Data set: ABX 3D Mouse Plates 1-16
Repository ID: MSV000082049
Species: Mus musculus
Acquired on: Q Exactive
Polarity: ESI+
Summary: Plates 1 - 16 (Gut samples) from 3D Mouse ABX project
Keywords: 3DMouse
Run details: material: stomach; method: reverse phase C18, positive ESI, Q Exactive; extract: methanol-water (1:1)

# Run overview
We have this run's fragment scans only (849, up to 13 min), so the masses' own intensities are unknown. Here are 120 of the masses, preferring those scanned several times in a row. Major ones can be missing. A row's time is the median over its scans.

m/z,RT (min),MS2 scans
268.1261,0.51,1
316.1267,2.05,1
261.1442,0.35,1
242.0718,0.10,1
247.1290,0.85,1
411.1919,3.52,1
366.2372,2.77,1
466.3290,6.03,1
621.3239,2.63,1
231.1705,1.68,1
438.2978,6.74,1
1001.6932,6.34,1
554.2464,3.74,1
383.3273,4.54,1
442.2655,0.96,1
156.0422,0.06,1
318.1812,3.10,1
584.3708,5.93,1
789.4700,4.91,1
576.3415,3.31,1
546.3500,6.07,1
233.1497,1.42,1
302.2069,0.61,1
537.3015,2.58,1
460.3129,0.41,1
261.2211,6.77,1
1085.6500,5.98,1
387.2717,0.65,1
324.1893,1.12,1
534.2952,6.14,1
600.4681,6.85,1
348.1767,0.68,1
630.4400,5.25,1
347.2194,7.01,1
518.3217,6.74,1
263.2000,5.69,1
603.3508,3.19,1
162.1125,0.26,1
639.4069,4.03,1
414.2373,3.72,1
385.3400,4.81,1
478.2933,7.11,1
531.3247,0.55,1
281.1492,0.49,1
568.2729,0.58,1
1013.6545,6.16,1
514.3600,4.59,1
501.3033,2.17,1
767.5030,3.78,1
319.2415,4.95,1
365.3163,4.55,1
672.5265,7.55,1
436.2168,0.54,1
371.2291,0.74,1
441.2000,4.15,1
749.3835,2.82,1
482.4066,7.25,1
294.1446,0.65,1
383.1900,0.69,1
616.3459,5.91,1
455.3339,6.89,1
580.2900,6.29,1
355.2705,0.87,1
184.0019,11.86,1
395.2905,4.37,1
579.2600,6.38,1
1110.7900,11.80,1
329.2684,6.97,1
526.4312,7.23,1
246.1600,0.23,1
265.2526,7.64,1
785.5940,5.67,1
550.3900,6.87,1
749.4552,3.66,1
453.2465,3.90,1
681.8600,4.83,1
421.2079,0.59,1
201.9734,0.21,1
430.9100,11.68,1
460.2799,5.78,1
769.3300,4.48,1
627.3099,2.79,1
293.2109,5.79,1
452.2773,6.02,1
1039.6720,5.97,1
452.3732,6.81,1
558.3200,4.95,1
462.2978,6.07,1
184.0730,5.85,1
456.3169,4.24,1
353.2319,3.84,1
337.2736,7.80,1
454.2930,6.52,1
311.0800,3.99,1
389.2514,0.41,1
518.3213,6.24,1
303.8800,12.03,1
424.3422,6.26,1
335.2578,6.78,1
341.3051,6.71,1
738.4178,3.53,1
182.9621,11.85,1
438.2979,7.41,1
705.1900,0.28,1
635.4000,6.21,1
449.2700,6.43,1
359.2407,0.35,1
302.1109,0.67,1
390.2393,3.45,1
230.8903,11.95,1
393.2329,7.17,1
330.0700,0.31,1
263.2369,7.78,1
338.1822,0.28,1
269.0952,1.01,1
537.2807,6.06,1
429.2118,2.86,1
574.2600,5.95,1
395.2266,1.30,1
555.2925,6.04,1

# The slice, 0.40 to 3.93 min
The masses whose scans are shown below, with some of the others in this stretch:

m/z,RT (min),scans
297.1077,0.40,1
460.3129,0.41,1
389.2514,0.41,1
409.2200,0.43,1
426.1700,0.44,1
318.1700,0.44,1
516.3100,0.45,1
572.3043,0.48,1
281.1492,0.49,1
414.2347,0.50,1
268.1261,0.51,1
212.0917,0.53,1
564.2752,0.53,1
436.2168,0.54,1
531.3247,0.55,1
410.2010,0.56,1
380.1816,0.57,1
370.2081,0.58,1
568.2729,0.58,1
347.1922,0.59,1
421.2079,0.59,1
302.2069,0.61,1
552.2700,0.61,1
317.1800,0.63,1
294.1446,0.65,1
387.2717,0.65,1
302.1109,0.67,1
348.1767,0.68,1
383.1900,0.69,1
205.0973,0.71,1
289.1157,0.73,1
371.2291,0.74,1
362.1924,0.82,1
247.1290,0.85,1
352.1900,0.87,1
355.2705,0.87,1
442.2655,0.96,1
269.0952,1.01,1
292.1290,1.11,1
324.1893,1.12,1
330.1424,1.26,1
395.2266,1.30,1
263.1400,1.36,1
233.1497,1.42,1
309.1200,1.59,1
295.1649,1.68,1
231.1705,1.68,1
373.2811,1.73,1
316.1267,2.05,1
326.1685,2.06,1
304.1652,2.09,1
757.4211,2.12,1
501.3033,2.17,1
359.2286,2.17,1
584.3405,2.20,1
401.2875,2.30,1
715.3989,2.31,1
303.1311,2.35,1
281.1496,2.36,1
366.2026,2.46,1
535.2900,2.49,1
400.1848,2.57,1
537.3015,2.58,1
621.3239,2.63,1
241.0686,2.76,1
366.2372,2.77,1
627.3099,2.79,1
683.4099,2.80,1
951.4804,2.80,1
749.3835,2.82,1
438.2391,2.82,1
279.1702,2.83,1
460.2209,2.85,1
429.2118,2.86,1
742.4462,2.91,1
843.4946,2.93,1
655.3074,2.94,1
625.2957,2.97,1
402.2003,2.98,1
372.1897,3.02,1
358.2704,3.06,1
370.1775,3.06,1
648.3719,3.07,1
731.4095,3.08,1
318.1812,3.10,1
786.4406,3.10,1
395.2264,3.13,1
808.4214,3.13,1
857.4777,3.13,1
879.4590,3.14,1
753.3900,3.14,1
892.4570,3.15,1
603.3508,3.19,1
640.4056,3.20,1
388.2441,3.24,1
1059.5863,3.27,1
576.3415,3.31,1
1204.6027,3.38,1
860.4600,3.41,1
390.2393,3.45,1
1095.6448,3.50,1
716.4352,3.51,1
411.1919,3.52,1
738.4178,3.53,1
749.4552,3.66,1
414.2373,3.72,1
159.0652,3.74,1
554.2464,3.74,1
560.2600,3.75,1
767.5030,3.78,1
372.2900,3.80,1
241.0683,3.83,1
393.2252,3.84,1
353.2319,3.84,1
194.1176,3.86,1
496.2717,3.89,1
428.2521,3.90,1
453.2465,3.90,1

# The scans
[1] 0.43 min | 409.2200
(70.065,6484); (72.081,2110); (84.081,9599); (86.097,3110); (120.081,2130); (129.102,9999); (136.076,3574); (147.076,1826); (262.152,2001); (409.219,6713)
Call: [M+H]+ of C18H28N6O5; a weak lead is Arg-Ser-Phe, NC(N)=NCCCC(N)C(=O)NC(CO)C(=O)NC(Cc1ccccc1)C(=O)O or something close to it.
Peaks:
  70.065 C4H8N+
  72.081 C4H10N+
  84.081 C5H10N+
  86.097 C5H12N+
  120.081 C8H10N+
  129.102 C6H13N2O+
  136.076 C8H10NO+
  147.076 C5H11N2O3+
  262.152 C9H20N5O4+ (C9H9NO lost)
  409.219 C18H29N6O5+ precursor

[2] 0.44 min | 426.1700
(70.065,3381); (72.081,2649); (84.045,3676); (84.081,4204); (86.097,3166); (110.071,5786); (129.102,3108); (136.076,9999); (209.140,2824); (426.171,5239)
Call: Best ion formula, uncertain: C18H25N4O8+. The selected precursor is its M+1 isotope peak.

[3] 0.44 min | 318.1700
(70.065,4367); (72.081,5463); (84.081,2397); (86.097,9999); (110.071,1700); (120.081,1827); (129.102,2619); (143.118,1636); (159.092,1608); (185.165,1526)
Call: Fragments with one fitting formula: 159.092 C10H11N2+, 143.118 C7H15N2O+, 129.102 C6H13N2O+, 120.081 C8H10N+, 110.071 C5H8N3+, 86.097 C5H12N+, 84.081 C5H10N+, 72.081 C4H10N+, 70.065 C4H8N+. Possible markers: 159.092 (tryptophan immonium), 120.081 (phenylalanine immonium), 110.071 (histidine immonium). No confident formula. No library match.

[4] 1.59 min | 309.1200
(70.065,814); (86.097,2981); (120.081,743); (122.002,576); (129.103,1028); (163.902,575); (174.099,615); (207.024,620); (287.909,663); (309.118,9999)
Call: Fragments with one fitting formula: 129.103 C6H13N2O+, 120.081 C8H10N+, 86.097 C5H12N+, 70.065 C4H8N+. Possible markers: 120.081 (phenylalanine immonium), 86.097 (leucine or isoleucine immonium), 70.065 (proline immonium). No confident formula. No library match.

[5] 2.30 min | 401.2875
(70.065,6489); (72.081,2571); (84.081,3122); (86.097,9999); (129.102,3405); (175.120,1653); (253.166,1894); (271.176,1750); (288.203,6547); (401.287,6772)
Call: [M+H]+ of C18H36N6O4; a weak lead is Ile-Arg-Leu, CCC(C)C(N)C(=O)NC(CCCN=C(N)N)C(=O)NC(CC(C)C)C(=O)O or something close to it. Class: Polypeptides.
Peaks:
  70.065 C4H8N+
  72.081 C4H10N+
  84.081 C5H10N+
  86.097 C5H12N+
  129.102 C6H13N2O+
  175.120 C6H15N4O2+
  253.166 C12H21N4O2+ (C6H16N2O2 lost)
  271.176 C12H23N4O3+ (C6H14N2O lost)
  288.203 C12H26N5O3+ (C6H11NO lost)
  401.287 C18H37N6O4+ precursor

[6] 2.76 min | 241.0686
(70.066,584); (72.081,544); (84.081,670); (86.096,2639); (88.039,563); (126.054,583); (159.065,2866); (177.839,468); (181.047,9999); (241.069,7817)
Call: Mass differences fit C2H4O2 to 181.047. Fragments with one fitting formula: 159.065 C7H11O4+, 88.039 C3H6NO2+, 70.066 C4H8N+. No confident formula. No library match.

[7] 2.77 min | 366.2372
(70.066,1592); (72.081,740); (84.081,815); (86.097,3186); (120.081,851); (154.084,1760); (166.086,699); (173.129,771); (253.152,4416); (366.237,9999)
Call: Ion C17H33N3NaO4+, likely [M+Na]+ of C17H33N3O4; structure open.
Peaks:
  70.066 C4H8N+
  72.081 C4H10N+
  84.081 C5H10N+
  86.097 C5H12N+
  120.081 C8H10N+
  154.084 C6H13NNaO2+
  166.086 C9H12NO2+
  173.129 C8H17N2O2+ (C9H16NNaO2 lost)
  253.152 C11H22N2NaO3+ (C6H11NO lost)
  366.237 C17H33N3NaO4+ precursor

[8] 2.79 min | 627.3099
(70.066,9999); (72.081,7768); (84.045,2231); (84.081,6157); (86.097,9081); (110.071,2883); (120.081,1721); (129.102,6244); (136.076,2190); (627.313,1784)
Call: Ion C29H44N6NaO8+, likely [M+Na]+ of C29H44N6O8; structure open. This ion alone may not settle the call.
Peaks:
  70.066 C4H8N+
  72.081 C4H10N+
  84.045 C4H6NO+
  84.081 C5H10N+
  86.097 C5H12N+
  110.071 C5H8N3+
  120.081 C8H10N+
  129.102 C6H13N2O+
  136.076 C8H10NO+
  627.313 C29H44N6NaO8+ precursor

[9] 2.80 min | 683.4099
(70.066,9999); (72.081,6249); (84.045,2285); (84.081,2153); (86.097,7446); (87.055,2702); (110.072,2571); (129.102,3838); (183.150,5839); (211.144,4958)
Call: Best ion formula, uncertain: C31H55N8O9+.
Peaks:
  70.066 C4H8N+
  72.081 C4H10N+
  84.045 C4H6NO+
  84.081 C5H10N+
  86.097 C5H12N+
  87.055 C3H7N2O+
  110.072 C5H8N3+
  129.102 C6H13N2O+
  183.150 C10H19N2O+
  211.144 C11H19N2O2+

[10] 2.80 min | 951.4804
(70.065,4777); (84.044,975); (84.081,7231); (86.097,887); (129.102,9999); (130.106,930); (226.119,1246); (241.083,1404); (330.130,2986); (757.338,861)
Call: Fragments with one fitting formula: 129.102 C6H13N2O+, 86.097 C5H12N+, 84.081 C5H10N+, 84.044 C4H6NO+, 70.065 C4H8N+. Possible markers: 84.081 (lysine or pipecolate immonium), 70.065 (proline immonium). No confident formula. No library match.

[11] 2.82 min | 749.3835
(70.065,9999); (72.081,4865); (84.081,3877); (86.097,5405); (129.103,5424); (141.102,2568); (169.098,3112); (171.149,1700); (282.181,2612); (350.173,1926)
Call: Ion C34H53N8O11+, likely [M+H]+ of C34H52N8O11; structure open. Class: Polypeptides. A better scan would help confirm this.
Peaks:
  70.065 C4H8N+
  72.081 C4H10N+
  84.081 C5H10N+
  86.097 C5H12N+
  129.103 C6H13N2O+
  141.102 C7H13N2O+
  169.098 C8H13N2O2+
  171.149 C9H19N2O+
  282.181 C14H24N3O3+

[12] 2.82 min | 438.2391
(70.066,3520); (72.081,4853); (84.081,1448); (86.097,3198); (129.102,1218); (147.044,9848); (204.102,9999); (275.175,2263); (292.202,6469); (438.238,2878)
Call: Level 3: C25H31N3O4 | [M+H]+ | Dicoumaroyl Spermidine or isomer | C(=CC(=O)NCCCNCCCCNC(=O)C=Cc1ccc(O)cc1)c1ccc(O)cc1. Class: Benzenoids / Benzene and substituted derivatives.
Peaks:
  72.081 C4H10N+
  147.044 C9H7O2+
  204.102 C12H14NO2+
  275.175 C16H23N2O2+ (C9H9NO2 lost)
  292.202 C16H26N3O2+ (C9H6O2 lost)
  438.238 C25H32N3O4+ precursor

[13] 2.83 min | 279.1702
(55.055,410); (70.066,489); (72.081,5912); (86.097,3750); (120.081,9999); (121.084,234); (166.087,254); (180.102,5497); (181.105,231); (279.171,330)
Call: [M+H]+ of C15H22N2O3; a weak lead is COC(=O)C(Cc1ccccc1)NC(=O)C(N)C(C)C or something close to it. Class: Carboxylic acids and derivatives.
Peaks:
  55.055 C4H7+
  70.066 C4H8N+
  72.081 C4H10N+
  86.097 C5H12N+ (C10H11NO3 lost)
  120.081 C8H10N+ (C7H13NO3 lost)
  180.102 C10H14NO2+ (C5H9NO lost)
  279.171 C15H23N2O3+ precursor

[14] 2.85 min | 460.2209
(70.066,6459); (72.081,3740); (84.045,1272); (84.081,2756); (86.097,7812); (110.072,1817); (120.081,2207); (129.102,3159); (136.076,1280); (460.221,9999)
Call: Elutes with scan 12, and the two masses fit one molecule, C25H31N3O4, as [M+H]+ there and [M+Na]+ here. So this ion is probably C25H31N3NaO4+.
Peaks:
  70.066 C4H8N+
  72.081 C4H10N+
  84.045 C4H6NO+
  84.081 C5H10N+
  86.097 C5H12N+
  110.072 C5H8N3+
  120.081 C8H10N+
  129.102 C6H13N2O+
  136.076 C8H10NO+
  460.221 C25H31N3NaO4+ precursor
Possible structures for C25H31N3O4 [M+Na]+ (probability):
  0.14 Dicoumaroyl Spermidine, O=C(C=Cc1ccc(O)cc1)NCCCCNCCCNC(=O)C=Cc1ccc(O)cc1
  0.13 O=C1CC(c2ccc(O)cc2)NCCCN(C(=O)C=Cc2ccc(O)cc2)CCCCN1
  0.08 Lunarine, O=C1CCC23C=CC(=O)NCCCCNCCCNC(=O)C=Cc4ccc(c2c4)OC3C1
  0.65 other

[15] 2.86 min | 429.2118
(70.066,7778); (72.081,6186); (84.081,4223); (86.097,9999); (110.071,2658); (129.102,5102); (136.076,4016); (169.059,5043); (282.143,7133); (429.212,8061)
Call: [M+Na]+ of C20H30N4O5; a weak lead is Leu-Gln-Phe, CC(C)CC(N)C(=O)NC(CCC(N)=O)C(=O)NC(Cc1ccccc1)C(=O)O or something close to it. This ion alone may not settle the call.
Peaks:
  70.066 C4H8N+
  72.081 C4H10N+
  84.081 C5H10N+
  86.097 C5H12N+
  110.071 C5H8N3+
  129.102 C6H13N2O+
  136.076 C8H10NO+
  169.059 C5H10N2NaO3+
  282.143 C11H21N3NaO4+ (C9H9NO lost)
  429.212 C20H30N4NaO5+ precursor

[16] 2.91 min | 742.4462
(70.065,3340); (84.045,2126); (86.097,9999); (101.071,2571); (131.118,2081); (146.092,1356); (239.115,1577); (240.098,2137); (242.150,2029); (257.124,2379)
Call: Best ion formula, uncertain: C38H60N7O8+. A better scan would help confirm this.
Peaks:
  70.065 C4H8N+
  84.045 C4H6NO+
  86.097 C5H12N+
  101.071 C4H9N2O+
  131.118 C6H15N2O+
  146.092 C5H12N3O2+
  239.115 C10H15N4O3+
  240.098 C10H14N3O4+
  242.150 C11H20N3O3+
  257.124 C10H17N4O4+

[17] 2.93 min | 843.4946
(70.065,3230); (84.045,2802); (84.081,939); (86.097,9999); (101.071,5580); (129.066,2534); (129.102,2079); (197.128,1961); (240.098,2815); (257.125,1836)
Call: Fragments with one fitting formula: 129.102 C6H13N2O+, 129.066 C5H9N2O2+, 101.071 C4H9N2O+, 86.097 C5H12N+, 84.081 C5H10N+, 84.045 C4H6NO+, 70.065 C4H8N+. Possible markers: 86.097 (leucine or isoleucine immonium), 84.045 (glutamate or glutamine fragment), 70.065 (proline immonium). No confident formula. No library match.

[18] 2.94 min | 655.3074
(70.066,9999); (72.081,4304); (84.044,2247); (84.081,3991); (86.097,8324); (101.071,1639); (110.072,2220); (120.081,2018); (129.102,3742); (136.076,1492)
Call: Ion C30H44N6NaO9+, likely [M+Na]+ of C30H44N6O9; structure open. Class: Polypeptides. This ion alone may not settle the call.
Peaks:
  70.066 C4H8N+
  72.081 C4H10N+
  84.044 C4H6NO+
  84.081 C5H10N+
  86.097 C5H12N+
  101.071 C4H9N2O+
  110.072 C5H8N3+
  120.081 C8H10N+
  129.102 C6H13N2O+
  136.076 C8H10NO+

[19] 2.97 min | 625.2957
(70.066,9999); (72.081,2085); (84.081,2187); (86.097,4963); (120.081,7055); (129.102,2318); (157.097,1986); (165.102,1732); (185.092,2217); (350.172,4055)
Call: [M+H]+ of C31H40N6O8; a weak lead is NC(=O)CCC(NC(=O)C(N)Cc1ccccc1)C(=O)N1CCCC1C(=O)NC(CO)C(=O)NC(Cc1ccccc1)C(=O)O or something close to it. Class: Carboxylic acids and derivatives.
Peaks:
  70.066 C4H8N+
  72.081 C4H10N+
  84.081 C5H10N+
  86.097 C5H12N+
  120.081 C8H10N+
  129.102 C6H13N2O+
  157.097 C7H13N2O2+
  165.102 C9H13N2O+
  185.092 C8H13N2O3+
  350.172 C17H24N3O5+

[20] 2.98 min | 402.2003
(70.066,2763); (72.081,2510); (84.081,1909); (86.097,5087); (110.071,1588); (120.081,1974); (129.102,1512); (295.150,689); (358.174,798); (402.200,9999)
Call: Ion C19H29N3NaO5+, likely [M+Na]+ of C19H29N3O5; structure open. This ion alone may not settle the call.
Peaks:
  70.066 C4H8N+
  72.081 C4H10N+
  84.081 C5H10N+
  86.097 C5H12N+
  110.071 C5H8N3+
  120.081 C8H10N+
  129.102 C6H13N2O+
  358.174 C17H25N3NaO4+ (C2H4O lost)
  402.200 C19H29N3NaO5+ precursor

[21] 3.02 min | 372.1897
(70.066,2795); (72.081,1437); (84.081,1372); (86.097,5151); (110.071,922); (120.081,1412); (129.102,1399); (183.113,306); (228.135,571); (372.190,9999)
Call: [M+Na]+ of C18H27N3O4; a weak lead is Ala-Leu-Phe, CC(C)CC(NC(=O)C(C)N)C(=O)NC(Cc1ccccc1)C(=O)O or something close to it. Class: Polypeptides. This ion alone may not settle the call.
Peaks:
  70.066 C4H8N+
  72.081 C4H10N+
  84.081 C5H10N+
  86.097 C5H12N+
  110.071 C5H8N3+
  120.081 C8H10N+
  129.102 C6H13N2O+
  183.113 C9H15N2O2+ (C9H12NNaO2 lost)
  372.190 C18H27N3NaO4+ precursor

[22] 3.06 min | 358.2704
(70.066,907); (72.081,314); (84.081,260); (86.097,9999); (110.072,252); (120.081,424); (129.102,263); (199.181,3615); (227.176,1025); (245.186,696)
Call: Ion C18H36N3O4+, likely [M+H]+ of C18H35N3O4; structure open.
Peaks:
  70.066 C4H8N+
  86.097 C5H12N+
  120.081 C8H10N+
  199.181 C11H23N2O+ (C7H13NO3 lost)
  227.176 C12H23N2O2+ (C6H13NO2 lost)
  245.186 C12H25N2O3+ (C6H11NO lost)
Possible structures for C18H35N3O4 [M+H]+ (probability):
  0.15 Leu-leu-leu, CC(C)CC(N)C(=O)NC(CC(C)C)C(=O)NC(CC(C)C)C(=O)O
  0.04 Ile-Ile-Ile, CCC(C)C(N)C(=O)NC(C(=O)NC(C(=O)O)C(C)CC)C(C)CC
  0.81 other

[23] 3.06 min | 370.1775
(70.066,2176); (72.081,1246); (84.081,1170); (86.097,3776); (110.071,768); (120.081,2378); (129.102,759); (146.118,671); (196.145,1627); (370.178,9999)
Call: Best ion formula, uncertain: C20H24N3O4+. This ion alone may not settle the call.
Peaks:
  70.066 C4H8N+
  72.081 C4H10N+
  84.081 C5H10N+
  86.097 C5H12N+
  110.071 C5H8N3+
  120.081 C8H10N+
  129.102 C6H13N2O+
  146.118 C7H16NO2+
  196.145 C10H18N3O+ (C10H6O3 lost)
  370.178 C20H24N3O4+ precursor

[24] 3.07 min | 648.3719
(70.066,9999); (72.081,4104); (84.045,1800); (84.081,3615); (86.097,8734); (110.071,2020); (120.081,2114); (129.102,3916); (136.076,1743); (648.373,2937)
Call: Fragments with one fitting formula: 136.076 C8H10NO+, 129.102 C6H13N2O+, 120.081 C8H10N+, 110.071 C5H8N3+, 86.097 C5H12N+, 84.081 C5H10N+, 84.045 C4H6NO+, 72.081 C4H10N+, 70.066 C4H8N+. Possible markers: 136.076 (tyrosine immonium), 120.081 (phenylalanine immonium), 110.071 (histidine immonium). No confident formula. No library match.

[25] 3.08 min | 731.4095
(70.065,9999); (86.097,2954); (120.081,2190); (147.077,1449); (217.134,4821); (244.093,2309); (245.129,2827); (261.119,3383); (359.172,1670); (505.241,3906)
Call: Best ion formula, uncertain: C35H55N8O9+.
Peaks:
  70.065 C4H8N+
  86.097 C5H12N+
  120.081 C8H10N+
  147.077 C5H11N2O3+
  217.134 C13H17N2O+
  244.093 C9H14N3O5+
  245.129 C14H17N2O2+
  261.119 C9H17N4O5+
  505.241 C23H33N6O7+

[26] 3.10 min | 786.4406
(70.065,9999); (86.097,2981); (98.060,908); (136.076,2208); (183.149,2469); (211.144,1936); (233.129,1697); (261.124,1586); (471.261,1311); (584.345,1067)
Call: Ion C39H60N7O10+, likely [M+H]+ of C39H59N7O10; structure open.
Peaks:
  70.065 C4H8N+
  86.097 C5H12N+
  98.060 C5H8NO+
  136.076 C8H10NO+
  183.149 C10H19N2O+
  211.144 C11H19N2O2+
  233.129 C13H17N2O2+
  261.124 C14H17N2O3+
  471.261 C25H35N4O5+

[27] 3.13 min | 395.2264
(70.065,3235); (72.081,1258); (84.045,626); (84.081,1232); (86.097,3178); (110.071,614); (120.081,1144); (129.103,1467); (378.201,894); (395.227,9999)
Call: Mass differences fit NH3 to 378.201. Fragments with one fitting formula: 129.103 C6H13N2O+, 120.081 C8H10N+, 110.071 C5H8N3+, 86.097 C5H12N+, 84.081 C5H10N+, 84.045 C4H6NO+, 72.081 C4H10N+, 70.065 C4H8N+. Possible markers: 120.081 (phenylalanine immonium), 110.071 (histidine immonium), 86.097 (leucine or isoleucine immonium). Candidate ion formulas, none certain: C17H32N4NaO5+, score 0.40. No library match.

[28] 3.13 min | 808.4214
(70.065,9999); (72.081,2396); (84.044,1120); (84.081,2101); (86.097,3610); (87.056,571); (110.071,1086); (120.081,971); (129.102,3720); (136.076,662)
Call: Appears at about the same time as scan 26, and the two masses fit one molecule, C39H59N7O10, as [M+H]+ there and [M+Na]+ here. The ion is then C39H59N7NaO10+.
Peaks:
  70.065 C4H8N+
  72.081 C4H10N+
  84.044 C4H6NO+
  84.081 C5H10N+
  86.097 C5H12N+
  87.056 C3H7N2O+
  110.071 C5H8N3+
  120.081 C8H10N+
  129.102 C6H13N2O+
  136.076 C8H10NO+

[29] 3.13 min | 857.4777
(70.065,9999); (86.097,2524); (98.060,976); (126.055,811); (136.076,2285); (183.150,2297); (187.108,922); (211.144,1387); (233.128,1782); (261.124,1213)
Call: Ion C42H65N8O11+, likely [M+H]+ of C42H64N8O11; structure open.
Peaks:
  70.065 C4H8N+
  86.097 C5H12N+
  98.060 C5H8NO+
  126.055 C6H8NO2+
  136.076 C8H10NO+
  183.150 C10H19N2O+
  187.108 C8H15N2O3+
  211.144 C11H19N2O2+
  233.128 C13H17N2O2+
  261.124 C14H17N2O3+

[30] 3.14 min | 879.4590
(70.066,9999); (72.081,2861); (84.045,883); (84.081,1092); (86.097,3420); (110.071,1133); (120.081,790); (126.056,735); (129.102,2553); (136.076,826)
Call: Comes out with scan 29, and together they fit one molecule, C42H64N8O11, as [M+H]+ there and [M+Na]+ here. So this ion is probably C42H64N8NaO11+.
Peaks:
  70.066 C4H8N+
  72.081 C4H10N+
  84.045 C4H6NO+
  84.081 C5H10N+
  86.097 C5H12N+
  110.071 C5H8N3+
  120.081 C8H10N+
  126.056 C6H8NO2+
  129.102 C6H13N2O+
  136.076 C8H10NO+

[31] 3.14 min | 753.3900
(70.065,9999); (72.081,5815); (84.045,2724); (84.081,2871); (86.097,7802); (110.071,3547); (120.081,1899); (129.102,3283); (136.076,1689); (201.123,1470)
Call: Best ion formula, uncertain: C35H54N8NaO9+. This ion alone may not settle the call.
Peaks:
  70.065 C4H8N+
  72.081 C4H10N+
  84.045 C4H6NO+
  84.081 C5H10N+
  86.097 C5H12N+
  110.071 C5H8N3+
  120.081 C8H10N+
  129.102 C6H13N2O+
  136.076 C8H10NO+
  201.123 C9H17N2O3+

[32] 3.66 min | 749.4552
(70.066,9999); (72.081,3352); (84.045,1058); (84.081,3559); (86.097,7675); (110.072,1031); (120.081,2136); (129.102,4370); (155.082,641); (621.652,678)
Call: Best ion formula, uncertain: C36H61N8O9+. This ion alone may not settle the call.
Peaks:
  70.066 C4H8N+
  72.081 C4H10N+
  84.045 C4H6NO+
  84.081 C5H10N+
  86.097 C5H12N+
  110.072 C5H8N3+
  120.081 C8H10N+
  129.102 C6H13N2O+
  155.082 C7H11N2O2+

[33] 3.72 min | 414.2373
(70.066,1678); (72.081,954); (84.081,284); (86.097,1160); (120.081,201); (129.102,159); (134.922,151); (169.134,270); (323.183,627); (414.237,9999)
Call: Best ion formula, uncertain: C23H32N3O4+. May be an in-source fragment.
Peaks:
  70.066 C4H8N+
  72.081 C4H10N+
  84.081 C5H10N+
  86.097 C5H12N+
  120.081 C8H10N+
  129.102 C6H13N2O+
  169.134 C9H17N2O+
  414.237 C23H32N3O4+ precursor

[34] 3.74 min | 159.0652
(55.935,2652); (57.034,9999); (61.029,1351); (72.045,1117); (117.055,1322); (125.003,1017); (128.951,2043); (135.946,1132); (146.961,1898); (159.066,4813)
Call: Ion C7H11O4+, likely [M+H]+ of C7H10O4; structure open.
Peaks:
  57.034 C3H5O+ (C4H6O3 lost)
  61.029 C2H5O2+ (C5H6O2 lost)
  117.055 C5H9O3+ (C2H2O lost)
  159.066 C7H11O4+ precursor
Possible structures (probability):
  0.19 Glyceryl diacetate, CC(=O)OCC(CO)OC(C)=O as [M+H-H2O]+
  0.11 (3-acetyloxy-2-hydroxypropyl) acetate, CC(=O)OCC(O)COC(C)=O as [M+H-H2O]+
  0.07 2-acetyloxyprop-1-enyl acetate, CC(=O)OC=C(C)OC(C)=O as [M+H]+
  0.05 [(E)-3-acetyloxyprop-2-enyl] acetate, CC(=O)OC=CCOC(C)=O as [M+H]+
  0.58 other

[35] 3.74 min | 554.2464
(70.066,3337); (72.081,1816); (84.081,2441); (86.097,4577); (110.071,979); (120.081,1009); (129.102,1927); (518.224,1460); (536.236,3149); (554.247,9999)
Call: Mass differences fit H2O to 536.236. Fragments with one fitting formula: 129.102 C6H13N2O+, 120.081 C8H10N+, 110.071 C5H8N3+, 86.097 C5H12N+, 84.081 C5H10N+, 72.081 C4H10N+, 70.066 C4H8N+. Possible markers: 120.081 (phenylalanine immonium), 110.071 (histidine immonium), 86.097 (leucine or isoleucine immonium). Candidate ion formulas, none certain: C27H37N3NaO8+, score 0.33. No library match.

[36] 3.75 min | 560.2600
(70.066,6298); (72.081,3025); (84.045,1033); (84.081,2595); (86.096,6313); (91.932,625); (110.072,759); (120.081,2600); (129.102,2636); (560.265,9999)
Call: Fragments with one fitting formula: 129.102 C6H13N2O+, 120.081 C8H10N+, 110.072 C5H8N3+, 86.096 C5H12N+, 84.081 C5H10N+, 84.045 C4H6NO+, 72.081 C4H10N+, 70.066 C4H8N+. Possible markers: 120.081 (phenylalanine immonium), 86.096 (leucine or isoleucine immonium), 84.081 (lysine or pipecolate immonium). Candidate ion formulas, none certain: C28H38N3O9+, score 0.28. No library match.

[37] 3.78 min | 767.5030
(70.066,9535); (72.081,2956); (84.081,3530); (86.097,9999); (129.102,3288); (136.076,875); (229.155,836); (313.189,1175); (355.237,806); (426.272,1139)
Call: Fragments with one fitting formula: 136.076 C8H10NO+, 129.102 C6H13N2O+, 86.097 C5H12N+, 84.081 C5H10N+, 72.081 C4H10N+, 70.066 C4H8N+. Possible markers: 86.097 (leucine or isoleucine immonium), 84.081 (lysine or pipecolate immonium), 70.066 (proline immonium). No confident formula. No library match.

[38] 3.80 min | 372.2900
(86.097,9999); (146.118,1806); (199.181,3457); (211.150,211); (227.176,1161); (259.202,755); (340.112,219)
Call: Best ion formula, uncertain: C24H38NO2+. This ion alone may not settle the call.
Peaks:
  86.097 C5H12N+
  146.118 C7H16NO2+

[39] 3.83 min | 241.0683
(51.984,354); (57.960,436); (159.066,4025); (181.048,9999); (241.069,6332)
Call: [M+Na]+ of C9H14O6; probably triacetin, CC(=O)OCC(COC(C)=O)OC(C)=O or a near isomer.
Peaks:
  159.066 C7H11O4+ (C2H3NaO2 lost)
  181.048 C7H10NaO4+ (C2H4O2 lost)
  241.069 C9H14NaO6+ precursor
Possible structures for C9H14O6 [M+Na]+ (probability):
  0.44 triacetin, CC(=O)OCC(COC(C)=O)OC(C)=O
  0.05 dimethyl 3-acetyloxypentanedioate, COC(=O)CC(CC(=O)OC)OC(C)=O
  0.51 other

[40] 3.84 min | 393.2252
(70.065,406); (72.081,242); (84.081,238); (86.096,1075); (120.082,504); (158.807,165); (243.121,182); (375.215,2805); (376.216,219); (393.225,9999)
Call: Mass differences fit H2O to 375.215. Fragments with one fitting formula: 120.082 C8H10N+, 86.096 C5H12N+, 84.081 C5H10N+, 72.081 C4H10N+, 70.065 C4H8N+. Possible markers: 120.082 (phenylalanine immonium), 86.096 (leucine or isoleucine immonium). No confident formula. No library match.

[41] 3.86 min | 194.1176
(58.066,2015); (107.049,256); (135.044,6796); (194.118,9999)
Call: Tentatively (4-carboxyphenyl)methyl-trimethylazanium, C[N+](C)(C)Cc1ccc(C(=O)O)cc1 (C11H16NO2, [M]+).
Peaks:
  58.066 C3H8N+ (C8H8O2 lost)
  135.044 C8H7O2+ (C3H9N lost)
  194.118 C11H16NO2+ precursor
Possible structures for C11H16NO2 [M]+ (probability):
  0.58 (4-carboxyphenyl)methyl-trimethylazanium, C[N+](C)(C)Cc1ccc(C(=O)O)cc1
  0.06 (3-carboxyphenyl)methyl-trimethylazanium, C[N+](C)(C)Cc1cccc(C(=O)O)c1
  0.36 other

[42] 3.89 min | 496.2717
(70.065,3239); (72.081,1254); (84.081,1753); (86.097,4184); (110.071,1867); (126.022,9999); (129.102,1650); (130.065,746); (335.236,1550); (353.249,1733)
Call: Ion C26H42NO6S+, likely [M+H]+ of C26H41NO6S; structure open. Class: Steroids and steroid derivatives.
Peaks:
  70.065 C4H8N+
  72.081 C4H10N+
  84.081 C5H10N+
  86.097 C5H12N+
  126.022 C2H8NO3S+
  130.065 C9H8N+
  335.236 C24H31O+
  353.249 C24H33O2+

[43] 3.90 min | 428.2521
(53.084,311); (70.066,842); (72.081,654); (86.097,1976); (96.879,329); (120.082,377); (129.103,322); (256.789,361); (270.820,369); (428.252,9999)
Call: Ion C22H35N3NaO4+, likely [M+Na]+ of C22H35N3O4; structure open. Class: Polypeptides. This ion alone may not settle the call.
Peaks:
  70.066 C4H8N+
  72.081 C4H10N+
  86.097 C5H12N+
  120.082 C8H10N+
  129.103 C6H13N2O+
  428.252 C22H35N3NaO4+ precursor

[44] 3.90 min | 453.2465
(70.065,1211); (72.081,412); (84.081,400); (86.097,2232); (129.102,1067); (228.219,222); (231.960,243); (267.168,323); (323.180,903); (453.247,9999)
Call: Fragments with one fitting formula: 129.102 C6H13N2O+, 86.097 C5H12N+, 84.081 C5H10N+, 72.081 C4H10N+, 70.065 C4H8N+. Possible markers: 86.097 (leucine or isoleucine immonium), 84.081 (lysine or pipecolate immonium), 70.065 (proline immonium). No confident formula. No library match.

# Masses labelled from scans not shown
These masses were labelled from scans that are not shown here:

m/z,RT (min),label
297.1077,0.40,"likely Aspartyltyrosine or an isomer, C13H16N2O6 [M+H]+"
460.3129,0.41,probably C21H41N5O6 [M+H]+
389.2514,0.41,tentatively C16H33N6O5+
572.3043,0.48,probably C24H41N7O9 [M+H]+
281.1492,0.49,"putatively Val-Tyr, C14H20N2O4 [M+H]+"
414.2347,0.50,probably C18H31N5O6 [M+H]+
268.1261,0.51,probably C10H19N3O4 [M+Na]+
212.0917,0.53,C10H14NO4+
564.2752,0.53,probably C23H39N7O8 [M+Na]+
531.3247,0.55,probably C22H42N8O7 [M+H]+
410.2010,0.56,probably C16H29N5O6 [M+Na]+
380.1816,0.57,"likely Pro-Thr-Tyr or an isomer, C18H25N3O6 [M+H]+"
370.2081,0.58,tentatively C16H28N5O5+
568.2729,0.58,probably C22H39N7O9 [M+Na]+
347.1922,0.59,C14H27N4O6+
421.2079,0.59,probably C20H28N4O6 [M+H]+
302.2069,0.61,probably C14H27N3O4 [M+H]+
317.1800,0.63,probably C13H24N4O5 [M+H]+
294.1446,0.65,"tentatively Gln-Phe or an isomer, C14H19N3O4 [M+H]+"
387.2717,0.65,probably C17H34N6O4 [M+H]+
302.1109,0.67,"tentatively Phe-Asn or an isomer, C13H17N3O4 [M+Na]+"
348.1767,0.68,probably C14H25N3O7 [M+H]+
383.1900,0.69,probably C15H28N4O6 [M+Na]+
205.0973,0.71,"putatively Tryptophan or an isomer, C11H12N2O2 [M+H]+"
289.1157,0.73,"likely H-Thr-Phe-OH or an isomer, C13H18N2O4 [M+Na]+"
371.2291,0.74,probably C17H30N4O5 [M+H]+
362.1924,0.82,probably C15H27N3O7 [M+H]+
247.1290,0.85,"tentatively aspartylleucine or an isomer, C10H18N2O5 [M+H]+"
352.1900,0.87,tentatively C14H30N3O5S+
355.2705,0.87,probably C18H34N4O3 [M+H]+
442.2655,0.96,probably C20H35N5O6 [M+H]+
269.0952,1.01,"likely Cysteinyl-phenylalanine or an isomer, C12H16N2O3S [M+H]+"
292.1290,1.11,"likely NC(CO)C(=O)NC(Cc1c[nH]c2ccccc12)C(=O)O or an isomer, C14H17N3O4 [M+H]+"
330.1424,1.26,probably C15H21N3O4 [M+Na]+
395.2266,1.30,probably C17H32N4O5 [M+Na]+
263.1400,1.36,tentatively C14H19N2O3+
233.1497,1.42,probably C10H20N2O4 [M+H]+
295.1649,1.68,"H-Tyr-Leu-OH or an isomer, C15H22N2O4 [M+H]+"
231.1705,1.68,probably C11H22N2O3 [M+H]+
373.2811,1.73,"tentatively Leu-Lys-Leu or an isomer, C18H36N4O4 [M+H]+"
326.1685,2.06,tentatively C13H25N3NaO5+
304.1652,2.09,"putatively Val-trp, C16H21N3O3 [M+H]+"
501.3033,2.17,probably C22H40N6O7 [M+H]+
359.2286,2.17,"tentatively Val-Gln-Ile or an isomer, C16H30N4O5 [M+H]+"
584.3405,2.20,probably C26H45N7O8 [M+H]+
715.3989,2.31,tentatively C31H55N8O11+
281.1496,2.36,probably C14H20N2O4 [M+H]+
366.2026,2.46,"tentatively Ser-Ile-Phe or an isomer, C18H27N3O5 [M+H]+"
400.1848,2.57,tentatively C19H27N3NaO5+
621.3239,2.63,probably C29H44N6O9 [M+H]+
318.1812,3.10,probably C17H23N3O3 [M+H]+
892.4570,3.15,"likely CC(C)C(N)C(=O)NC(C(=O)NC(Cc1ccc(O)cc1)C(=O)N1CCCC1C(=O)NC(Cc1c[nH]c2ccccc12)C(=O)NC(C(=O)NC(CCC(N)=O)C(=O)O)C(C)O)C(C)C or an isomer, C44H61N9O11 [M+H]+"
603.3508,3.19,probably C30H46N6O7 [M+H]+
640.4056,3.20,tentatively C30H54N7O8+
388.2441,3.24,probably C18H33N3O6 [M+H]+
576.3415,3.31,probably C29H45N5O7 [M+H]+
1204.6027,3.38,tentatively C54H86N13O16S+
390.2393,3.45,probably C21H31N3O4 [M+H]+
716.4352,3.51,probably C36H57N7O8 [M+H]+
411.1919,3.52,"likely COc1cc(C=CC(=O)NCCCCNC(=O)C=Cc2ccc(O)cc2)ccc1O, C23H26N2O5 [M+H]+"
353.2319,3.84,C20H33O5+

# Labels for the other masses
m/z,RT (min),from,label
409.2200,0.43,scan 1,"tentatively Arg-Ser-Phe or an isomer, C18H28N6O5 [M+H]+"
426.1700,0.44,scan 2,perhaps an isotope peak of C18H25N4O8+
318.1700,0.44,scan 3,unlabelled
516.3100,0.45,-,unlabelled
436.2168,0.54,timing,probably [M+Na]+ of the molecule that gives 414.2347 (C18H31N5O6)
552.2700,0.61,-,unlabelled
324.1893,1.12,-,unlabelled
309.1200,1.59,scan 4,unlabelled
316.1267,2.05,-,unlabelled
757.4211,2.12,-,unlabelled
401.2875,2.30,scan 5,"tentatively Ile-Arg-Leu or an isomer, C18H36N6O4 [M+H]+"
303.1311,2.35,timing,probably [M+Na]+ of the molecule that gives 281.1496 (C14H20N2O4)
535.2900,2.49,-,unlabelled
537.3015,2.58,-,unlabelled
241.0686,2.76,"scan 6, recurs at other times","unlabelled (perhaps background, or a peak's tail)"
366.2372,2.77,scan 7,probably C17H33N3O4 [M+Na]+
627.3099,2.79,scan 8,probably C29H44N6O8 [M+Na]+
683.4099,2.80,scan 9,tentatively C31H55N8O9+
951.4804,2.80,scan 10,unlabelled
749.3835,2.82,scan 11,probably C34H52N8O11 [M+H]+
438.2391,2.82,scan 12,"tentatively Dicoumaroyl Spermidine or an isomer, C25H31N3O4 [M+H]+"
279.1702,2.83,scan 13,"tentatively COC(=O)C(Cc1ccccc1)NC(=O)C(N)C(C)C or an isomer, C15H22N2O3 [M+H]+"
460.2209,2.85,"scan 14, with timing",probably [M+Na]+ of the molecule that gives 438.2391 (tentatively Dicoumaroyl Spermidine or an isomer)
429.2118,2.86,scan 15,"tentatively Leu-Gln-Phe or an isomer, C20H30N4O5 [M+Na]+"
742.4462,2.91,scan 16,tentatively C38H60N7O8+
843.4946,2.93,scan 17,unlabelled
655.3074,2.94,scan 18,probably C30H44N6O9 [M+Na]+
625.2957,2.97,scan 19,"tentatively NC(=O)CCC(NC(=O)C(N)Cc1ccccc1)C(=O)N1CCCC1C(=O)NC(CO)C(=O)NC(Cc1ccccc1)C(=O)O or an isomer, C31H40N6O8 [M+H]+"
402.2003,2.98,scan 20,probably C19H29N3O5 [M+Na]+
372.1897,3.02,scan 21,"tentatively Ala-Leu-Phe or an isomer, C18H27N3O4 [M+Na]+"
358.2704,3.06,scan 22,probably C18H35N3O4 [M+H]+
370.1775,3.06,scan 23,tentatively C20H24N3O4+
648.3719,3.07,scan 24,unlabelled
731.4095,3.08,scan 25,tentatively C35H55N8O9+
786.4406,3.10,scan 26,probably C39H59N7O10 [M+H]+
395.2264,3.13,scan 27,unlabelled
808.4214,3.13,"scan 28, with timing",probably [M+Na]+ of the molecule that gives 786.4406 (C39H59N7O10)
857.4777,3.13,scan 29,probably C42H64N8O11 [M+H]+
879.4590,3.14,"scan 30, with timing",probably [M+Na]+ of the molecule that gives 857.4777 (C42H64N8O11)
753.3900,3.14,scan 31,tentatively C35H54N8NaO9+
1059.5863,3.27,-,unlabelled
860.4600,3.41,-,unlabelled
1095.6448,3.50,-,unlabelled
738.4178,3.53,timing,probably [M+Na]+ of the molecule that gives 716.4352 (C36H57N7O8)
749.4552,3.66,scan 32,tentatively C36H61N8O9+
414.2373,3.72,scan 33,tentatively C23H32N3O4+
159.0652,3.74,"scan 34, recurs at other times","probably C7H10O4 [M+H]+ (perhaps background, or a peak's tail)"
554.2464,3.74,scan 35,unlabelled
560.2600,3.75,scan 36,unlabelled
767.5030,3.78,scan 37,unlabelled
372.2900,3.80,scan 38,tentatively C24H38NO2+
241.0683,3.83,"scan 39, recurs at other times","likely triacetin or an isomer, C9H14O6 [M+Na]+ (perhaps background, or a peak's tail)"
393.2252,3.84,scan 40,unlabelled
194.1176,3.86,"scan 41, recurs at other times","tentatively (4-carboxyphenyl)methyl-trimethylazanium, C11H16NO2 [M]+, usually a lab contaminant (perhaps background, or a peak's tail)"
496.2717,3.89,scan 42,probably C26H41NO6S [M+H]+
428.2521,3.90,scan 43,probably C22H35N3O4 [M+Na]+
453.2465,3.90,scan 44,unlabelled

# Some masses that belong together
- At 0.50 min, 2 masses probably come from one molecule, C18H31N5O6: 414.2347 [M+H]+ and 436.2168 [M+Na]+.
- At 2.36 min, 2 masses probably come from one molecule, C14H20N2O4: 281.1496 [M+H]+ and 303.1311 [M+Na]+.
- At 2.82 min, 2 masses probably come from one molecule, tentatively Dicoumaroyl Spermidine or an isomer (C25H31N3O4): 438.2391 [M+H]+ and 460.2209 [M+Na]+.
- At 3.10 min, 2 masses probably come from one molecule, C39H59N7O10: 786.4406 [M+H]+ and 808.4214 [M+Na]+.
- At 3.13 min, 2 masses probably come from one molecule, C42H64N8O11: 857.4777 [M+H]+ and 879.4590 [M+Na]+.
- At 3.51 min, 2 masses probably come from one molecule, C36H57N7O8: 716.4352 [M+H]+ and 738.4178 [M+Na]+.